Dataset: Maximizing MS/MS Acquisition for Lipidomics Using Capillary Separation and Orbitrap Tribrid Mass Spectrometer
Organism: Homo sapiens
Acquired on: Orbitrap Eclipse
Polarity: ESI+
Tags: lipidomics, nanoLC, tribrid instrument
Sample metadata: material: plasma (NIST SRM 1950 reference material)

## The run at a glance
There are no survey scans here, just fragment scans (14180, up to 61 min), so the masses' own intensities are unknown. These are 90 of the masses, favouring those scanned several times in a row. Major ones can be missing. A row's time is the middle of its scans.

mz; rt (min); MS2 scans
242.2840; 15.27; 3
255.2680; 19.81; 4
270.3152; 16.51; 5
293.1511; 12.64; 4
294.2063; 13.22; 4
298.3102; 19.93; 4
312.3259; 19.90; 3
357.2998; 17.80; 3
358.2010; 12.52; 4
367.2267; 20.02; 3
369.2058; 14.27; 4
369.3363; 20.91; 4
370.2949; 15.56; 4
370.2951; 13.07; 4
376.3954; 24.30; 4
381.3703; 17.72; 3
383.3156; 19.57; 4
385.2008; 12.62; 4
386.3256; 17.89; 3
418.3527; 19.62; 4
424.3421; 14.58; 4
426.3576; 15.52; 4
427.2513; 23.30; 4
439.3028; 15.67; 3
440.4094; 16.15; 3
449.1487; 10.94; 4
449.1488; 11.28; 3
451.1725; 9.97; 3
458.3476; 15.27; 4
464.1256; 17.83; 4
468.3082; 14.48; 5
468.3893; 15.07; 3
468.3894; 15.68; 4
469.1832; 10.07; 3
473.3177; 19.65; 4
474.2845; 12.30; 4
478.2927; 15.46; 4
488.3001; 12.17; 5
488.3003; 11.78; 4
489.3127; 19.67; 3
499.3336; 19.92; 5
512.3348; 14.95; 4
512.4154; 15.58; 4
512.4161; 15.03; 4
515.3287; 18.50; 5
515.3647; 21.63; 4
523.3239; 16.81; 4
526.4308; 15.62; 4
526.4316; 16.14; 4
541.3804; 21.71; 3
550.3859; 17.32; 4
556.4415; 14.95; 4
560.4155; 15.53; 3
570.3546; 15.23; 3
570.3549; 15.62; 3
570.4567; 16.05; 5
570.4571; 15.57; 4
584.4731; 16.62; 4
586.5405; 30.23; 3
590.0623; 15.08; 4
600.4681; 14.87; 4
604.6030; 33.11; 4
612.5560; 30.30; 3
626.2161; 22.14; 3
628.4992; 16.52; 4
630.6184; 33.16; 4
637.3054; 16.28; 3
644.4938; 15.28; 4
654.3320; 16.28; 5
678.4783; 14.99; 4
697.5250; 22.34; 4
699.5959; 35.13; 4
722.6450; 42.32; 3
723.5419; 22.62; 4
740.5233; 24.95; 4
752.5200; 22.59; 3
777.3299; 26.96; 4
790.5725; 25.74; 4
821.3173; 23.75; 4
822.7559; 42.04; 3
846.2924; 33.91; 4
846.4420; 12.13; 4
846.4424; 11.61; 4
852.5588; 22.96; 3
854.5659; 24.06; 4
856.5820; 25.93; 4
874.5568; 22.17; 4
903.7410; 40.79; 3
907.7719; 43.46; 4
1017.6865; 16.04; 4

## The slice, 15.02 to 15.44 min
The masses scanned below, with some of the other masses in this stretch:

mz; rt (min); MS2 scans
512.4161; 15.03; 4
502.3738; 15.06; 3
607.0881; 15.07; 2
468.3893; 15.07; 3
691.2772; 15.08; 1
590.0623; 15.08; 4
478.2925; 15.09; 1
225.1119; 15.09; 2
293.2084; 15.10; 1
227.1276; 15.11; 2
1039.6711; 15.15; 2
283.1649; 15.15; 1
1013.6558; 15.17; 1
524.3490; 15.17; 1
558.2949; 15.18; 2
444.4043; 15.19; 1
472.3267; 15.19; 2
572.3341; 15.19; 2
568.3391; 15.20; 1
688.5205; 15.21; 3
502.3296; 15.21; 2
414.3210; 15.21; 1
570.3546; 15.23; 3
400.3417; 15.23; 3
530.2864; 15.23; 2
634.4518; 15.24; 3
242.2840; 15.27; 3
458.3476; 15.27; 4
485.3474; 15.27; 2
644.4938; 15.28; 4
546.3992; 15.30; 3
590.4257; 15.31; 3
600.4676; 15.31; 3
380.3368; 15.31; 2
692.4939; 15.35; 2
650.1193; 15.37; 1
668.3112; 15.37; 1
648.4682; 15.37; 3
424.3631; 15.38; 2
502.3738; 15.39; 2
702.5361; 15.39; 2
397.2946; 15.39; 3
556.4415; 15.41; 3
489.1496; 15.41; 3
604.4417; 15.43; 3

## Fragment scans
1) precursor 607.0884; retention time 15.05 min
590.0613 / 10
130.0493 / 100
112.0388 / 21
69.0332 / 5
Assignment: Mass differences fit NH3 to 590.0613. Tentative formulas, best first: C21H23N2O19+ 0.77. Under C21H23N2O19+: fragment formulas: 590.0613 C21H20NO19+, 130.0493 C5H8NO3+, 112.0388 C5H6NO2+, 69.0332 C4H5O+.

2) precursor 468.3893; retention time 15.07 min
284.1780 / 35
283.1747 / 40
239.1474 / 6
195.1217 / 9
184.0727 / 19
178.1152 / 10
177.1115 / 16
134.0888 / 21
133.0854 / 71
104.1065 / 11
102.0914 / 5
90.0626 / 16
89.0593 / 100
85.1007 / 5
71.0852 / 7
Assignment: Ion C24H54NO7+, likely [M+NH4]+ of C24H50O7; structure open. Estimated probability 0.81. Class: Organooxygen compounds.
Peak assignments: 71.0852 = C5H11+ | 85.1007 = C6H13+ | 195.1217 = C8H19O5+ | 239.1474 = C10H23O6+ | 283.1747 = C12H27O7+
Ranked candidates for C24H50O7 [M+NH4]+: 0.12 Hexaethylene glycol monododecyl ether, CCCCCCCCCCCCOCCOCCOCCOCCOCCOCCO | 0.06 CCCCCCCCCCC(C)OCCOCCOCCOCCOCCOCCO (in silico) | 0.06 CCCCCCCC(CCCC)OCCOCCOCCOCCOCCOCCO | 0.03 CCCCCCCCCC(CC)OCCOCCOCCOCCOCCOCCO (in silico) | 0.73 not listed

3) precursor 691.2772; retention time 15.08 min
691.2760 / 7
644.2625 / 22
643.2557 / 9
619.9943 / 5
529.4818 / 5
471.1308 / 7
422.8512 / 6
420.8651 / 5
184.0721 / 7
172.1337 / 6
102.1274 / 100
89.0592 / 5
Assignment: Fragments with one fitting formula: 102.1274 C6H16N+. Tentative formulas, best first: C26H47N2O19+ 0.14.

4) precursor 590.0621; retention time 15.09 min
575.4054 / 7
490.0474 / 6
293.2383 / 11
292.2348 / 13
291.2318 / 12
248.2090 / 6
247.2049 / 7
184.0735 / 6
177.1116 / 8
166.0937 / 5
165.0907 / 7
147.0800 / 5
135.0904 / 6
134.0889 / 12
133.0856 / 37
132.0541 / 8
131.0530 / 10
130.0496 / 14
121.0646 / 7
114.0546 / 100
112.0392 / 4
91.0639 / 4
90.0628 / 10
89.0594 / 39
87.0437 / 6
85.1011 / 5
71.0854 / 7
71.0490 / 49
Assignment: Tentative composition C21H20NO19+. Estimated probability 0.55.
Peak assignments: 71.0490 = C4H7O+ | 71.0854 = C5H11+ | 87.0437 = C4H7O2+ | 89.0594 = C4H9O2+ | 112.0392 = C5H6NO2+ | 114.0546 = C5H8NO2+ | 121.0646 = C8H9O+ | 130.0496 = C5H8NO3+ | 147.0800 = C10H11O+ | 165.0907 = C10H13O2+

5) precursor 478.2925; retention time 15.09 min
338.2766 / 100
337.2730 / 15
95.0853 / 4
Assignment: Tentative composition C23H45NO7P+.

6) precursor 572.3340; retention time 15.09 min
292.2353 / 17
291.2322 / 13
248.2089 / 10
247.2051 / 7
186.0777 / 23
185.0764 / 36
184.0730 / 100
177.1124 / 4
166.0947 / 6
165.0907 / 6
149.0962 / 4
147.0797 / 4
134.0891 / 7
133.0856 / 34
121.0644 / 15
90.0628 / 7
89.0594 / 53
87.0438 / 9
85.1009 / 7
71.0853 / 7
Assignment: Fragments with one fitting formula: 165.0907 C10H13O2+, 133.0856 C6H13O3+, 121.0644 C8H9O+, 89.0594 C4H9O2+, 87.0438 C4H7O2+, 85.1009 C6H13+, 71.0853 C5H11+.

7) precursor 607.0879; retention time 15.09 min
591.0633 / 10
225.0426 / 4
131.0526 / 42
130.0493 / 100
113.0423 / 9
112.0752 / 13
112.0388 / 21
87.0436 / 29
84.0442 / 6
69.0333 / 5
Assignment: Fragments with one fitting formula: 130.0493 C5H8NO3+, 112.0752 C6H10NO+, 112.0388 C5H6NO2+, 87.0436 C4H7O2+, 84.0442 C4H6NO+.

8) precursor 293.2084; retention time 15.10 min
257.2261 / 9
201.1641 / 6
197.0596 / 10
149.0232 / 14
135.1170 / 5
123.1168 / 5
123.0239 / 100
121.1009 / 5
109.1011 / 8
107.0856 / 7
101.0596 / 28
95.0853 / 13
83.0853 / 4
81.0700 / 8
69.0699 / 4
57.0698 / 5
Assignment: Fragments with one fitting formula: 123.1168 C9H15+, 109.1011 C8H13+, 101.0596 C5H9O2+, 95.0853 C7H11+, 81.0700 C6H9+.

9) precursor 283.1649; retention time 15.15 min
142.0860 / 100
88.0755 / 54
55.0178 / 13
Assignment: Tentative composition C14H23N2O4+. Estimated probability 0.74.
Peak assignments: 55.0178 = C3H3O+ | 88.0755 = C4H10NO+ | 142.0860 = C7H12NO2+

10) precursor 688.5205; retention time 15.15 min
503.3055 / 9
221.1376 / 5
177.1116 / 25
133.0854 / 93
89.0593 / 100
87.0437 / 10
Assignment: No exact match. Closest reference: Polidocanol, CCCCCCCCCCCCOCCOCCOCCOCCOCCOCCOCCOCCOCCO ([M+NH4]+ 600.4681), shifted by +88.0524 (+C4H8O2). Likely C34H70O12, observed as [M+NH4]+. Treat the relationship as a lead only.
Peak assignments: 87.0437 = C4H7O2+ | 89.0593 = C4H9O2+ | 133.0854 = C6H13O3+ | 177.1116 = C8H17O4+ | 221.1376 = C10H21O5+ | 503.3055 = C22H47O12+

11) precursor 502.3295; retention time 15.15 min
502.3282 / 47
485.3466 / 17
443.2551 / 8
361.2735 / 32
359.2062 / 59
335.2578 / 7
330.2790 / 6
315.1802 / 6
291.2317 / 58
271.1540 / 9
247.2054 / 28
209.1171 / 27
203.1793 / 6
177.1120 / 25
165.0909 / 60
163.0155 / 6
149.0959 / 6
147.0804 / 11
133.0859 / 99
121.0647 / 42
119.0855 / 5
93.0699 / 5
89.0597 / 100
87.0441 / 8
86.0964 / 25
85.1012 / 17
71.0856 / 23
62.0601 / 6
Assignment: A weak lead: LPC 18:2, C26H50NO7P, [M+H-H2O]+. This ion alone may not settle the call. Estimated probability 0.54.
Peak assignments: 62.0601 = C2H8NO+ | 71.0856 = C5H11+ | 85.1012 = C6H13+ | 86.0964 = C5H12N+ | 87.0441 = C4H7O2+ | 93.0699 = C7H9+ | 119.0855 = C9H11+ | 121.0647 = C8H9O+ | 147.0804 = C10H11O+ | 149.0959 = C10H13O+ | 163.0155 = C5H8O4P+ | 165.0909 = C10H13O2+ | 203.1793 = C15H23+ | 209.1171 = C12H17O3+ | 247.2054 = C17H27O+ | 291.2317 = C19H31O2+ | 330.2790 = C22H36NO+ | 335.2578 = C21H35O3+ | 361.2735 = C23H37O3+ | 443.2551 = C23H40O6P+ loss of C3H9N | 502.3282 = precursor

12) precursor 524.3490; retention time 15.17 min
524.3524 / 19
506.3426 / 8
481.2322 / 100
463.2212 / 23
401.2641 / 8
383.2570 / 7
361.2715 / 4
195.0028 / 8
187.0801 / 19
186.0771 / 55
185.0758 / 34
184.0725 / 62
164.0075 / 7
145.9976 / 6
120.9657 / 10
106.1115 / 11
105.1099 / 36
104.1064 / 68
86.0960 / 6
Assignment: Fragments with one fitting formula: 104.1064 C5H14NO+, 86.0960 C5H12N+.

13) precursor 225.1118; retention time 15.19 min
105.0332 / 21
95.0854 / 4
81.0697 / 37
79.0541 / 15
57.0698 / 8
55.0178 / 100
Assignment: Ion C12H17O4+, likely [M+H]+ of C12H16O4; structure open. Estimated probability 0.92.
Peak assignments: 55.0178 = C3H3O+ | 57.0698 = C4H9+ | 79.0541 = C6H7+ | 81.0697 = C6H9+ | 95.0854 = C7H11+ | 105.0332 = C7H5O+
Ranked candidates for C12H16O4 [M+H]+: 0.08 (2-prop-2-enoyloxycyclohexyl) prop-2-enoate, C=CC(=O)OC1CCCCC1OC(=O)C=C | 0.08 (4-prop-2-enoyloxycyclohexyl) prop-2-enoate, C=CC(=O)OC1CCC(OC(=O)C=C)CC1 | 0.03 (3-prop-2-enoyloxycyclohexyl) prop-2-enoate, C=CC(=O)OC1CCCC(OC(=O)C=C)C1 | 0.81 not listed

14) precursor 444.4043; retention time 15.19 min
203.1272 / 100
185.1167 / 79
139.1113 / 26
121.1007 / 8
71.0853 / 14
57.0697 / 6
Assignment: Ion C26H54NO4+, likely [M+NH4]+ of C26H50O4; structure open. Estimated probability 0.96.
Peak assignments: 57.0697 = C4H9+ | 71.0853 = C5H11+ | 121.1007 = C9H13+ | 139.1113 = C9H15O+ | 185.1167 = C10H17O3+ | 203.1272 = C10H19O4+
Ranked candidates for C26H50O4 [M+NH4]+: 0.22 bis (2ethylhexyl) sebacate, CCCCC(CC)COC(=O)CCCCCCCCC(=O)OCC(CC)CCCC | 0.08 Dioctyl sebacate, CCCCCCCCOC(=O)CCCCCCCCC(=O)OCCCCCCCC | 0.70 not listed

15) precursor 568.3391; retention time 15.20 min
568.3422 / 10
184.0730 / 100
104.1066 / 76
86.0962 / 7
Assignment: Lipid: LPC 22:6 (C30H50NO7P, [M+H]+). The chain is known only by its carbons and double bonds.
Peak assignments: 86.0962 = C5H12N+ | 104.1066 = C5H14NO+ | 184.0730 = C5H15NO4P+ | 568.3422 = precursor

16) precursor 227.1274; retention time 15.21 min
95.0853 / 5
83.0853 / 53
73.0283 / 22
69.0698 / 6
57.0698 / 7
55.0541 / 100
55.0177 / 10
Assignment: Ion C12H19O4+, likely [M+H]+ of C12H18O4; structure open. Estimated probability 0.97.
Peak assignments: 55.0177 = C3H3O+ | 55.0541 = C4H7+ | 57.0698 = C4H9+ | 69.0698 = C5H9+ | 73.0283 = C3H5O2+ | 83.0853 = C6H11+ | 95.0853 = C7H11+
Ranked candidates for C12H18O4 [M+H]+: 0.48 1,6-Bis(acryloyloxy)hexane, C=CC(=O)OCCCCCCOC(=O)C=C | 0.07 (3-methyl-5-prop-2-enoyloxypentyl) prop-2-enoate, C=CC(=O)OCCC(C)CCOC(=O)C=C | 0.04 2-prop-2-enoyloxyhexyl prop-2-enoate, C=CC(=O)OCC(CCCC)OC(=O)C=C | 0.04 5-prop-2-enoyloxyhexyl prop-2-enoate, C=CC(=O)OCCCCC(C)OC(=O)C=C | 0.37 not listed

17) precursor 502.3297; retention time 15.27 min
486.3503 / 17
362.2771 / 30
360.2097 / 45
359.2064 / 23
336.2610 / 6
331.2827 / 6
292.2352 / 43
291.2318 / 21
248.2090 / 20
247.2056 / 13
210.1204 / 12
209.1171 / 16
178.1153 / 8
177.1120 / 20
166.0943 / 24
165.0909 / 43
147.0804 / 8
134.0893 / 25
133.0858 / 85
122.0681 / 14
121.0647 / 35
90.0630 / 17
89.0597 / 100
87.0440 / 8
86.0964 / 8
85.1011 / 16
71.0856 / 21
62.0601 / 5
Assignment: Composition C26H49NO6P+; not identified further. This ion alone may not settle the call. Estimated probability 0.90.
Peak assignments: 62.0601 = C2H8NO+ | 71.0856 = C5H11+ | 85.1011 = C6H13+ | 86.0964 = C5H12N+ | 87.0440 = C4H7O2+ | 121.0647 = C8H9O+ | 147.0804 = C10H11O+ | 165.0909 = C10H13O2+ | 209.1171 = C12H17O3+ | 247.2056 = C17H27O+ | 291.2318 = C19H31O2+

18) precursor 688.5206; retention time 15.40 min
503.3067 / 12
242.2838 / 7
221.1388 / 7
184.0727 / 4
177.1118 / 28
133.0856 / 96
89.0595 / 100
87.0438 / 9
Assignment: Ion C34H74NO12+, likely [M+NH4]+ of C34H70O12; structure open. Estimated probability 0.88. Class: Organooxygen compounds.
Peak assignments: 87.0438 = C4H7O2+ | 89.0595 = C4H9O2+ | 133.0856 = C6H13O3+ | 177.1118 = C8H17O4+ | 242.2838 = C16H36N+
Ranked candidates for C34H70O12 [M+NH4]+: 0.36 CCCCCCCCCCCCOCCOCCOCCOCCOCCOCCOCCOCCOCCOCCOCCO | 0.04 CCCCCCCCCCC(C)OCCOCCOCCOCCOCCOCCOCCOCCOCCOCCOCCO (in silico) | 0.60 not listed

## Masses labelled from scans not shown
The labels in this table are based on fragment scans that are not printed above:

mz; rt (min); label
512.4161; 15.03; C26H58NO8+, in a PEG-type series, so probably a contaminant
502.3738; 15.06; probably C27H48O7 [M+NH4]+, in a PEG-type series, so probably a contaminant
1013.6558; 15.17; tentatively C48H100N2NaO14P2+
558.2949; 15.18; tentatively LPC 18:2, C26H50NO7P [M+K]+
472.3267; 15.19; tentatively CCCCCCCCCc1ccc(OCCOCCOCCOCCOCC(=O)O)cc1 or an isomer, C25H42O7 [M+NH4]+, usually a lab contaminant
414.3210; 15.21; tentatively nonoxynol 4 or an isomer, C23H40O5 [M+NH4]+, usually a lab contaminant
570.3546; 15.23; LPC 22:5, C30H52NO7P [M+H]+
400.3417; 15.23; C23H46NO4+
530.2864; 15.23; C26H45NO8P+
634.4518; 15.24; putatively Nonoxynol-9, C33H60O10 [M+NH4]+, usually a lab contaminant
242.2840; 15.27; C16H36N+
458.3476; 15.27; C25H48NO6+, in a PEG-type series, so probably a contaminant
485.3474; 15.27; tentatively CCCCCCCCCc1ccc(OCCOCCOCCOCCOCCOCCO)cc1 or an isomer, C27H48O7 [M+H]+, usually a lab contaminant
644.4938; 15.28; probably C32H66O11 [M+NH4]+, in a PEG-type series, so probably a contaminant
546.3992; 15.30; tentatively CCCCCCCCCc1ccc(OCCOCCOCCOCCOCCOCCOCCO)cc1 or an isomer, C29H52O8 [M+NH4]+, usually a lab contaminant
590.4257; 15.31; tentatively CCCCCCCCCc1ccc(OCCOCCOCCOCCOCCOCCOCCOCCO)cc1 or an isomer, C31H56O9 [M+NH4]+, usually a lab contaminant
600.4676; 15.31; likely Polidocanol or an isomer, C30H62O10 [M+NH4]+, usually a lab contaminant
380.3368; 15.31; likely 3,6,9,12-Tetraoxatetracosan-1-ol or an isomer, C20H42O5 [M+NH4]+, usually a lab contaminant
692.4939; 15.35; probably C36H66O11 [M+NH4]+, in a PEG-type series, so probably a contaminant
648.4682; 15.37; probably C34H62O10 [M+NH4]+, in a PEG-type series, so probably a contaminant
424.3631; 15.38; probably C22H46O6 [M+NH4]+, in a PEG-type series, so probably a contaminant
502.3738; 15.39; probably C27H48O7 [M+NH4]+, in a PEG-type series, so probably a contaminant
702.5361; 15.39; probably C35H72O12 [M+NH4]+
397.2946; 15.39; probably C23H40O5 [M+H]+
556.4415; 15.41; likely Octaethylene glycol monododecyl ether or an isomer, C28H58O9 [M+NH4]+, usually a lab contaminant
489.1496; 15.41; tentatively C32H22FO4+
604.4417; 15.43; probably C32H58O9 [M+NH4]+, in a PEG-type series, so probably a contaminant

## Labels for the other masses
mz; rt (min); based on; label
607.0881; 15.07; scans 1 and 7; unassigned
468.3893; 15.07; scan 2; probably C24H50O7 [M+NH4]+, in a PEG-type series, so probably a contaminant
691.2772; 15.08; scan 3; unassigned
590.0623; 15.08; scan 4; tentatively C21H20NO19+
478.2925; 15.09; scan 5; tentatively C23H45NO7P+
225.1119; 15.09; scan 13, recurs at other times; probably C12H16O4 [M+H]+ (perhaps background, or a peak's tail)
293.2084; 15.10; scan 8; unassigned
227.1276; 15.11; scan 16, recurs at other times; probably C12H18O4 [M+H]+ (perhaps background, or a peak's tail)
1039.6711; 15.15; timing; probably [2M+H]+ of the molecule that gives 558.2949 (tentatively LPC 18:2)
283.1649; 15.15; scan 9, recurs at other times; tentatively C14H23N2O4+ (perhaps background, or a peak's tail)
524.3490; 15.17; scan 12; unassigned
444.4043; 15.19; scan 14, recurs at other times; probably C26H50O4 [M+NH4]+ (perhaps background, or a peak's tail)
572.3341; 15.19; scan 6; unassigned
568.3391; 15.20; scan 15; LPC 22:6, C30H50NO7P [M+H]+
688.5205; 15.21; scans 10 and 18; probably C34H70O12 [M+NH4]+, in a PEG-type series, so probably a contaminant
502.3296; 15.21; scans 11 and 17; tentatively LPC 18:2, C26H50NO7P [M+H-H2O]+
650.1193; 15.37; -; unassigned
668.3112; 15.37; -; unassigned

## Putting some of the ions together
- At 15.18 min, 2 masses probably come from one molecule, tentatively LPC 18:2 (C26H50NO7P): 558.2949 [M+K]+ and 1039.6711 [2M+H]+.